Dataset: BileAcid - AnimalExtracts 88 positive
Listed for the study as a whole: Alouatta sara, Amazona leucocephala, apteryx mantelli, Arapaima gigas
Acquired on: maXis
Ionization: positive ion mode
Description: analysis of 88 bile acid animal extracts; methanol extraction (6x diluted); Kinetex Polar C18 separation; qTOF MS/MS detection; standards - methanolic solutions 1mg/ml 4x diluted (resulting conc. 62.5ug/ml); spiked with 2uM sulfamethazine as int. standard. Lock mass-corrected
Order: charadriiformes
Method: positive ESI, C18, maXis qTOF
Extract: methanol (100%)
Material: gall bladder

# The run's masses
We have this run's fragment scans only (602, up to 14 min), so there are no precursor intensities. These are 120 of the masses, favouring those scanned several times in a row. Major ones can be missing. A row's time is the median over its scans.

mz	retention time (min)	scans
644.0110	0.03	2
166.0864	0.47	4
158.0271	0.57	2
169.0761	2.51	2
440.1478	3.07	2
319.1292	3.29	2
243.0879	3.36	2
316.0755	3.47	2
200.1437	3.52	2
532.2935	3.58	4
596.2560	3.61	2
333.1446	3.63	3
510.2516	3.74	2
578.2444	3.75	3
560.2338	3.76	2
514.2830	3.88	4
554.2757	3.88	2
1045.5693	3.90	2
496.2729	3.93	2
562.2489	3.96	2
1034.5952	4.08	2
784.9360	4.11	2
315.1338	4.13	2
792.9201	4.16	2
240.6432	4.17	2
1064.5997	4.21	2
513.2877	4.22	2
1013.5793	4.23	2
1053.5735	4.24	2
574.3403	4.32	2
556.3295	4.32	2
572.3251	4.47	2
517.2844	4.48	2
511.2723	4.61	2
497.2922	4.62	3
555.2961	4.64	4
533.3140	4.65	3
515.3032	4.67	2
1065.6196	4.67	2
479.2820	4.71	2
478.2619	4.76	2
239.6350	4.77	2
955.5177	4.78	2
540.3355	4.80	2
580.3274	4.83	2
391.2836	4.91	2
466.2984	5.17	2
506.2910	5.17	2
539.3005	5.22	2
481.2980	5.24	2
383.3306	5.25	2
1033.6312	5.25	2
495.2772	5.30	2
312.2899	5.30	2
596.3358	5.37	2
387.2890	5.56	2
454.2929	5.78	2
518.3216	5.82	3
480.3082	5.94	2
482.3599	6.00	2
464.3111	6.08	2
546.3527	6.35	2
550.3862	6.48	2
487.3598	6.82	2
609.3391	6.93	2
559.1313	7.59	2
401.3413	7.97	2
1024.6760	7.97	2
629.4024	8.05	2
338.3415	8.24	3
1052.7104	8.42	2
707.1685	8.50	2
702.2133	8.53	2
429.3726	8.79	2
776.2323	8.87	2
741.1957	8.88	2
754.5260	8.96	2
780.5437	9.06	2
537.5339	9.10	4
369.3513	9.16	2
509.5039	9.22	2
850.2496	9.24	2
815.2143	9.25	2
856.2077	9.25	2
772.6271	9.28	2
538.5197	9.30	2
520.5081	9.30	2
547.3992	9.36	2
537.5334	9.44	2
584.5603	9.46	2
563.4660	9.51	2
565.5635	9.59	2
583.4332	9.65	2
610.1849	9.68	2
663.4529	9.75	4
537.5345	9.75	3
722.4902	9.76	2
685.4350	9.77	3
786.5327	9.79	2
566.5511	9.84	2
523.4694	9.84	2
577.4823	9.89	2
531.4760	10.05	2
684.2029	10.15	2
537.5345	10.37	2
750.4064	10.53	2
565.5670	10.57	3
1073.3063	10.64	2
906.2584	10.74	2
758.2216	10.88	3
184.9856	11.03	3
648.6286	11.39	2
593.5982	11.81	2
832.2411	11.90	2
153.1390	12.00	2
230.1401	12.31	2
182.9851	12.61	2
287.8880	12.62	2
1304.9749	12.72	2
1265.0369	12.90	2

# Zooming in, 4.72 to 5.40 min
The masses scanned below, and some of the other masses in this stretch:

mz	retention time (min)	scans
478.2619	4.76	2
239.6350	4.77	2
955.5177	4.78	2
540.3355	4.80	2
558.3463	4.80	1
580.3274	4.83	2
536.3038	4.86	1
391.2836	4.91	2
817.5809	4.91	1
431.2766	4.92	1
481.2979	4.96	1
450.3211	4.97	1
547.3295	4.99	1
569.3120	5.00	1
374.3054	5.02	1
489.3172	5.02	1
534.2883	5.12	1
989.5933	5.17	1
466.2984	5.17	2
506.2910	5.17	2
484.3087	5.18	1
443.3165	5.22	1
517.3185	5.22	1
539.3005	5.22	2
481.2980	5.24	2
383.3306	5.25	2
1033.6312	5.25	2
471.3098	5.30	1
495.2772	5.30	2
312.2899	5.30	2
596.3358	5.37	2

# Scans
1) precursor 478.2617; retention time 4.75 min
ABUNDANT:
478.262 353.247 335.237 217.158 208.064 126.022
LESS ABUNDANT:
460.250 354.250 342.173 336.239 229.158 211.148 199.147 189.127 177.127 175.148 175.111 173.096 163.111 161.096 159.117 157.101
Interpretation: The ion is C26H40NO5S+. Likely class: Steroids and steroid derivatives.
Peak assignments: m/z 126.022 C2H8NO3S+ | m/z 157.101 C12H13+ | m/z 159.117 C12H15+ | m/z 161.096 C11H13O+ | m/z 163.111 C11H15O+ | m/z 173.096 C12H13O+ | m/z 175.111 C12H15O+ | m/z 175.148 C13H19+ | m/z 177.127 C12H17O+ | m/z 189.127 C13H17O+ | m/z 199.147 C15H19+ | m/z 208.064 C7H14NO4S+ | m/z 211.148 C16H19+ | m/z 217.158 C15H21O+ | m/z 229.158 C16H21O+ | m/z 335.237 C24H31O+ | m/z 342.173 C17H28NO4S+ | m/z 353.247 C24H33O2+ | m/z 460.250 C26H38NO4S+ loss of H2O | m/z 478.262 C26H40NO5S+ precursor

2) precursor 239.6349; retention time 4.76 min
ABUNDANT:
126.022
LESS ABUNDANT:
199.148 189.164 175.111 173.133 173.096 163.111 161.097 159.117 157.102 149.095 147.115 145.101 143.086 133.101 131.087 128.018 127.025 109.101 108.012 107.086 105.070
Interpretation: Unknown.

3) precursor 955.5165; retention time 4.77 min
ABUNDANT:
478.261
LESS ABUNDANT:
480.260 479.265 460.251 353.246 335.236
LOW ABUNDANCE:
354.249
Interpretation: Ion C52H79N2O10S2+, likely [2M+H]+ of C26H39NO5S; structure open. Likely class: Steroids and steroid derivatives. Another ion of the same compound would help confirm this.
Peak assignments: m/z 460.251 C26H38NO4S+ | m/z 478.261 C26H40NO5S+

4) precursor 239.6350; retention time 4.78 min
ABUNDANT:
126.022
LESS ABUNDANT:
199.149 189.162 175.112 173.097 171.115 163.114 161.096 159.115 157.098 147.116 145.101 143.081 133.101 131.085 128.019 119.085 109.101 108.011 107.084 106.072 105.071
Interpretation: Not annotated.

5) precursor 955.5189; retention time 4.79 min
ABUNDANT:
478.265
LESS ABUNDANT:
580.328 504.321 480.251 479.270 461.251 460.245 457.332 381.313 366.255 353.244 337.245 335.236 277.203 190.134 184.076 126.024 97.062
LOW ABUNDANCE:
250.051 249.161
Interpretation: Tentative composition C52H79N2O10S2+. Another ion of the same compound would help confirm this.
Peak assignments: m/z 184.076 C12H10NO+ | m/z 353.244 C19H33N2O4+ | m/z 457.332 C29H45O4+

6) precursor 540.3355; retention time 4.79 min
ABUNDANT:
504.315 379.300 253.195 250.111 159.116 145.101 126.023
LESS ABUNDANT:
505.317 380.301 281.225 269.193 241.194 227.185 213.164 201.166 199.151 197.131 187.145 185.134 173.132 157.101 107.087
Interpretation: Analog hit: (((3a,7a,14a)-3,7,14-trihydroxy-24-oxocholan-24-yl)amino)ethanesulfonic acid | CC(CCC(=O)NCCS(=O)(=O)O)C1CCC2(O)C3C(O)CC4CC(O)CCC4(C)C3CCC12C | [M+H-H2O]+ | delta +42.0470 | +C3H6. (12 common, 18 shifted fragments) Ion formula C29H50NO6S+. The scaffold is a hypothesis.
Peak assignments: m/z 145.101 C11H13+ | m/z 157.101 C12H13+ | m/z 159.116 C12H15+ | m/z 173.132 C13H17+ | m/z 199.151 C12H23S+ | m/z 201.166 C12H25S+ | m/z 213.164 C16H21+ | m/z 250.111 C10H20NO4S+ | m/z 253.195 C19H25+ | m/z 269.193 C16H29OS+ | m/z 379.300 C27H39O+ | m/z 504.315 C29H46NO4S+ loss of 2 H2O

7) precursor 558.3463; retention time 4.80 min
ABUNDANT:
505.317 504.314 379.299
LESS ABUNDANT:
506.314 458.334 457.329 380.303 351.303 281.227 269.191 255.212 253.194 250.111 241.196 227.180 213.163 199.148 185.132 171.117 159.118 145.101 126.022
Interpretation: Tentatively CC(CCCC(C)C1CCC2C3C(O)CC4CC(O)CCC4(C)C3CC(O)C12C)C(=O)NCCS(=O)(=O)O or a related isomer (C29H51NO7S, [M+H]+). Likely class: Steroids and steroid derivatives.
Ranked candidates for C29H51NO7S [M+H]+: CC(CCCC(C)C1CCC2C3C(O)CC4CC(O)CCC4(C)C3CC(O)C12C)C(=O)NCCS(=O)(=O)O 0.27 | CC(CCCC(C)C1C(O)CC2C3C(O)CC4CC(O)CCC4(C)C3CCC21C)C(=O)NCCS(=O)(=O)O (in silico) 0.06 | CC(CCCC(C)C1CCC2C3C(O)CC4CC(O)CC(O)C4(C)C3CCC12C)C(=O)NCCS(=O)(=O)O 0.05 | other 0.62
Peak assignments: m/z 126.022 C2H8NO3S+ | m/z 145.101 C11H13+ | m/z 171.117 C13H15+ | m/z 185.132 C14H17+ | m/z 199.148 C15H19+ | m/z 213.163 C16H21+ | m/z 227.180 C17H23+ | m/z 241.196 C18H25+ | m/z 250.111 C10H20NO4S+ | m/z 253.194 C19H25+ | m/z 281.227 C21H29+ | m/z 379.299 C27H39O+ | m/z 504.314 C29H46NO4S+ loss of 3 H2O | m/z 506.314 C25H48NO7S+ loss of C4H4

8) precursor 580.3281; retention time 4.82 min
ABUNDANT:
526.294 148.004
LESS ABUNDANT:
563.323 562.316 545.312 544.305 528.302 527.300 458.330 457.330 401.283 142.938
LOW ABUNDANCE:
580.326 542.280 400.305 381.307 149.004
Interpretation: Comes out with scan 7, and together they fit one molecule, C29H51NO7S, as [M+H]+ there and [M+Na]+ here. The ion is then C29H51NNaO7S+.
Peak assignments: m/z 457.330 C27H46NaO4+ | m/z 458.330 C25H48NO4S+ | m/z 562.316 C29H49NNaO6S+ loss of H2O | m/z 580.326 C29H51NNaO7S+ precursor

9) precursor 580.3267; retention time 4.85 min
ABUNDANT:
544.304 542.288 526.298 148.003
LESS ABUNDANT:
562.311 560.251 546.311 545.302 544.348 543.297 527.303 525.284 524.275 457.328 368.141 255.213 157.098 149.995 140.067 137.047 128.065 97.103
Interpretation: Comes out with scan 7, and the two masses fit one molecule, C29H51NO7S, as [M+H]+ there and [M+Na]+ here. The ion is then C29H51NNaO7S+.

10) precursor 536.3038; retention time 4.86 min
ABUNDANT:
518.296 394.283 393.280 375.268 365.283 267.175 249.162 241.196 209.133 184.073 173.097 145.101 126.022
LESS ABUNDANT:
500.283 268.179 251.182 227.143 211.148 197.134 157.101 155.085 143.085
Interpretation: Neutral losses: 2 H2O to 500.283. Low-mass fragments fit 157.101 C12H13+, 155.085 C12H11+, 145.101 C11H13+, 143.085 C11H11+.

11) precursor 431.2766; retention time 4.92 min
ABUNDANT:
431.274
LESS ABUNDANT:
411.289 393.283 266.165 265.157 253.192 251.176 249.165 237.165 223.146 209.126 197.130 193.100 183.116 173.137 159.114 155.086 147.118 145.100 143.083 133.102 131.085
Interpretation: Tentative composition C24H40NaO5+.

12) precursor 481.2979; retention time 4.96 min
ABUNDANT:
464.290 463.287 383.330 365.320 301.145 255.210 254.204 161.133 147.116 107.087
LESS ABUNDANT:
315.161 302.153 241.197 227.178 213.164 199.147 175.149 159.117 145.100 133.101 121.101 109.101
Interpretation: Ion C27H45O5S+, likely [M+H-2H2O]+ of C27H48O7S; structure open. Likely class: Steroids and steroid derivatives.
Peak assignments: m/z 109.101 C8H13+ | m/z 121.101 C9H13+ | m/z 133.101 C10H13+ | m/z 147.116 C11H15+ | m/z 159.117 C12H15+ | m/z 161.133 C12H17+ | m/z 175.149 C13H19+ | m/z 199.147 C15H19+ | m/z 213.164 C16H21+ | m/z 227.178 C17H23+ | m/z 254.204 C19H26+• | m/z 255.210 C19H27+ | m/z 315.161 C16H27O4S+ | m/z 383.330 C27H43O+ loss of H2O4S | m/z 463.287 C27H43O4S+ loss of H2O

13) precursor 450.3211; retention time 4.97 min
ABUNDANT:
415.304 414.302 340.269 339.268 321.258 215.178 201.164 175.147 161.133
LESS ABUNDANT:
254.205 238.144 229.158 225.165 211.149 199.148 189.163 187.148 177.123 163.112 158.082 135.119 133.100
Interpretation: The ion is C26H44NO5+. Likely class: Steroids and steroid derivatives.
Peak assignments: m/z 133.100 C10H13+ | m/z 158.082 C7H12NO3+ | m/z 163.112 C11H15O+ | m/z 187.148 C14H19+ | m/z 189.163 C14H21+ | m/z 199.148 C15H19+ | m/z 201.164 C15H21+ | m/z 211.149 C16H19+ | m/z 229.158 C16H21O+ | m/z 238.144 C13H20NO3+ | m/z 321.258 C24H33+ | m/z 339.268 C24H35O+

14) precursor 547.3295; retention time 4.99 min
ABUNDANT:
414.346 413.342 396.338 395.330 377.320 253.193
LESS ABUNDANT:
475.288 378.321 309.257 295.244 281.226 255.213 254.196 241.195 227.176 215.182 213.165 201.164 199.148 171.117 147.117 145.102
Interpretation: Ion C28H51O8S+, likely [M+H]+ of C28H50O8S; structure open.

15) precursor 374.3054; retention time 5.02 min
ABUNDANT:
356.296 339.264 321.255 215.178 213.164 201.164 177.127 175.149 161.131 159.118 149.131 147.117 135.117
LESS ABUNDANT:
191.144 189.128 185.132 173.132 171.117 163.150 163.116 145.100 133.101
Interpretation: Tentative composition C24H40NO2+.
Ranked candidates: CC(CCC(N)=O)C1CCC2C3CC=C4CC(O)CCC4(C)C3CCC12C as [M+H]+ 0.18 | CC(CCC(N)=O)C1CCC2C3C(O)CC4CC(O)CCC4(C)C3CCC12C as [M+H-H2O]+ 0.05 | CC(CCC(N)=O)C1CCC2C3CC(O)C4CC(O)CCC4(C)C3CCC12C as [M+H-H2O]+ (in silico) 0.04 | other 0.73
Peak assignments: m/z 133.101 C10H13+ | m/z 135.117 C10H15+ | m/z 145.100 C11H13+ | m/z 147.117 C11H15+ | m/z 159.118 C12H15+ | m/z 171.117 C13H15+ | m/z 173.132 C13H17+ | m/z 175.149 C13H19+ | m/z 177.127 C12H17O+ | m/z 185.132 C14H17+ | m/z 189.128 C13H17O+ | m/z 201.164 C15H21+ | m/z 213.164 C16H21+ | m/z 215.178 C16H23+

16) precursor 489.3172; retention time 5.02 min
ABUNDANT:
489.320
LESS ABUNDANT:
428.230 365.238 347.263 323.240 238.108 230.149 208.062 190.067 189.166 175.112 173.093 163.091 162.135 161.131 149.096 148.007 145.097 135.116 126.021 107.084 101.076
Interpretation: Tentative composition C27H46NaO6+. Another ion of the same compound would help confirm this.

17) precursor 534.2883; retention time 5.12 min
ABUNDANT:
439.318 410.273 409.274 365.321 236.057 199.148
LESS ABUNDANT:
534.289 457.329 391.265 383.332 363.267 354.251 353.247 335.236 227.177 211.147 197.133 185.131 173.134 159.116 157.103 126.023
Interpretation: Tentative composition C29H44NO6S+.

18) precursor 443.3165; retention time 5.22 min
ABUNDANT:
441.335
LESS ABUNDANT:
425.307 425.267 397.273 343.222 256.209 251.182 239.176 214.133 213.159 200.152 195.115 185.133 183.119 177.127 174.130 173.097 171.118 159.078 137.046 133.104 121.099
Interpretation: Neutral losses: H2O to 425.307. Low-mass fragments fit 137.046 C5H5N4O+.

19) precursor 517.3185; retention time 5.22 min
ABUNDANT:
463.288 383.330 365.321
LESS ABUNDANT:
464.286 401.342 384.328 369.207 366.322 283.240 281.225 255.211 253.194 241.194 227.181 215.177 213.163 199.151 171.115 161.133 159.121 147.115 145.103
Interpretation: The ion is C27H49O7S+. Another ion of the same compound would help confirm this.

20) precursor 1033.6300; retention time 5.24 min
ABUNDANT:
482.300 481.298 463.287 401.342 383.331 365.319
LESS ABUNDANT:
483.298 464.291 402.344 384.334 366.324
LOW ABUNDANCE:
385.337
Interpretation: Tentative composition C54H97O14S2+.
Peak assignments: m/z 365.319 C27H41+ | m/z 383.331 C27H43O+ | m/z 401.342 C27H45O2+ | m/z 463.287 C27H43O4S+ | m/z 481.298 C27H45O5S+ | m/z 483.298 C23H47O8S+

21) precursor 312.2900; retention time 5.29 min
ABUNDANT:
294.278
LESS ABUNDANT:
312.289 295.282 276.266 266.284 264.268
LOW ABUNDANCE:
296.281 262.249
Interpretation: Ion C19H38NO2+, likely [M+H]+ of C19H37NO2; structure open.
Peak assignments: m/z 264.268 C18H34N+ loss of CH4O2 | m/z 266.284 C18H36N+ loss of CH2O2 | m/z 294.278 C19H36NO+ loss of H2O | m/z 312.289 C19H38NO2+ precursor

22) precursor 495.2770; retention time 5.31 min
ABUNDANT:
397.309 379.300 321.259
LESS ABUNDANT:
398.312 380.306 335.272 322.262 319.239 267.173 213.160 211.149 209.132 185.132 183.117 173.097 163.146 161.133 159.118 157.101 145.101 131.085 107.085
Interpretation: Low-mass fragments fit 157.101 C12H13+, 145.101 C11H13+, 131.085 C10H11+, 107.085 C8H11+.

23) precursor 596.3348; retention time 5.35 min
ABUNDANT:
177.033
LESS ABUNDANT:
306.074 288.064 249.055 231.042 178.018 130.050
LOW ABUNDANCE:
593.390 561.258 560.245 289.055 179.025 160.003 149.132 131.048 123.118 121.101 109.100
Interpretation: Ion C30H50N3O7S+, likely [M+H]+ of C30H49N3O7S; structure open.
Ranked candidates for C30H49N3O7S [M+H]+: CC(C)=CCCC(C)=CCCC(C)=CCCC(C)=CCS(=O)CC(NC(=O)CCC(N)C(=O)O)C(=O)NCC(=O)O (in silico) 0.21 | other 0.79
Peak assignments: m/z 121.101 C9H13+ | m/z 130.050 C5H8NO3+ | m/z 149.132 C11H17+ | m/z 288.064 C15H12O6+•

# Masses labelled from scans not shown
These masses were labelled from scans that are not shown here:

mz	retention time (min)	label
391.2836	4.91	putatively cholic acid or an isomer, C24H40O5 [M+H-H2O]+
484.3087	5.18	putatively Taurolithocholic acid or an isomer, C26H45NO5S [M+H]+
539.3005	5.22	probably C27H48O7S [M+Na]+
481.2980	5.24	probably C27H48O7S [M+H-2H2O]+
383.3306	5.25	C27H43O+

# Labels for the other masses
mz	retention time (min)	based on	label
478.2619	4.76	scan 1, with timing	probably [M+H]+ of the molecule that gives 955.5177 (C26H39NO5S)
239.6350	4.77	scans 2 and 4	unknown
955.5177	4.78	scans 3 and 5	probably C26H39NO5S [2M+H]+
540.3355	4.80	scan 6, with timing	probably [M+H-H2O]+ of the molecule that gives 558.3463 (C29H51NO7S)
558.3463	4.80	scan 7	tentatively CC(CCCC(C)C1CCC2C3C(O)CC4CC(O)CCC4(C)C3CC(O)C12C)C(=O)NCCS(=O)(=O)O or an isomer, C29H51NO7S [M+H]+
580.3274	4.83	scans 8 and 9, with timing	probably [M+Na]+ of the molecule that gives 558.3463 (C29H51NO7S)
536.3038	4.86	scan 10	unknown
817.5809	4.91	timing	probably [2M+H]+ of the molecule that gives 391.2836 (putatively cholic acid or an isomer)
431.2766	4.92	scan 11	tentatively C24H40NaO5+
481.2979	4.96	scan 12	probably C27H48O7S [M+H-2H2O]+
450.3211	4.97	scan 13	C26H44NO5+
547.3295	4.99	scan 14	probably C28H50O8S [M+H]+
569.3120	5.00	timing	probably [M+Na]+ of the molecule that gives 547.3295 (C28H50O8S)
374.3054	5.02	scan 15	tentatively C24H40NO2+
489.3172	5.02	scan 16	tentatively C27H46NaO6+
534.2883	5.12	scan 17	tentatively C29H44NO6S+
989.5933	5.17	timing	probably [2M+Na]+ of the molecule that gives 484.3087 (putatively Taurolithocholic acid or an isomer)
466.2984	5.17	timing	probably [M+H-H2O]+ of the molecule that gives 484.3087 (putatively Taurolithocholic acid or an isomer)
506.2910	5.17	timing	probably [M+Na]+ of the molecule that gives 484.3087 (putatively Taurolithocholic acid or an isomer)
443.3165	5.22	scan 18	unknown
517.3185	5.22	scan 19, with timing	probably [M+H]+ of the molecule that gives 539.3005 (C27H48O7S)
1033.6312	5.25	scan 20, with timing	probably [2M+H]+ of the molecule that gives 539.3005 (C27H48O7S)
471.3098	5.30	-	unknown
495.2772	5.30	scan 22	unknown
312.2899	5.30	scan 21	probably C19H37NO2 [M+H]+
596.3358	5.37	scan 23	probably C30H49N3O7S [M+H]+

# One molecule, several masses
- At 4.78 min, 2 masses probably come from one molecule, C26H39NO5S: 955.5177 [2M+H]+ and 478.2619 [M+H]+.
- At 4.80 min, 3 masses probably come from one molecule, tentatively CC(CCCC(C)C1CCC2C3C(O)CC4CC(O)CCC4(C)C3CC(O)C12C)C(=O)NCCS(=O)(=O)O or an isomer (C29H51NO7S): 558.3463 [M+H]+, 580.3274 [M+Na]+ and 540.3355 [M+H-H2O]+.
- At 4.91 min, 2 masses probably come from one molecule, putatively cholic acid or an isomer (C24H40O5): 391.2836 [M+H-H2O]+ and 817.5809 [2M+H]+.
- At 4.99 min, 2 masses probably come from one molecule, C28H50O8S: 547.3295 [M+H]+ and 569.3120 [M+Na]+.
- At 5.18 min, 4 masses probably come from one molecule, putatively Taurolithocholic acid or an isomer (C26H45NO5S): 484.3087 [M+H]+, 506.2910 [M+Na]+, 466.2984 [M+H-H2O]+ and 989.5933 [2M+Na]+.
- At 5.22 min, 3 masses probably come from one molecule, C27H48O7S: 539.3005 [M+Na]+, 517.3185 [M+H]+ and 1033.6312 [2M+H]+.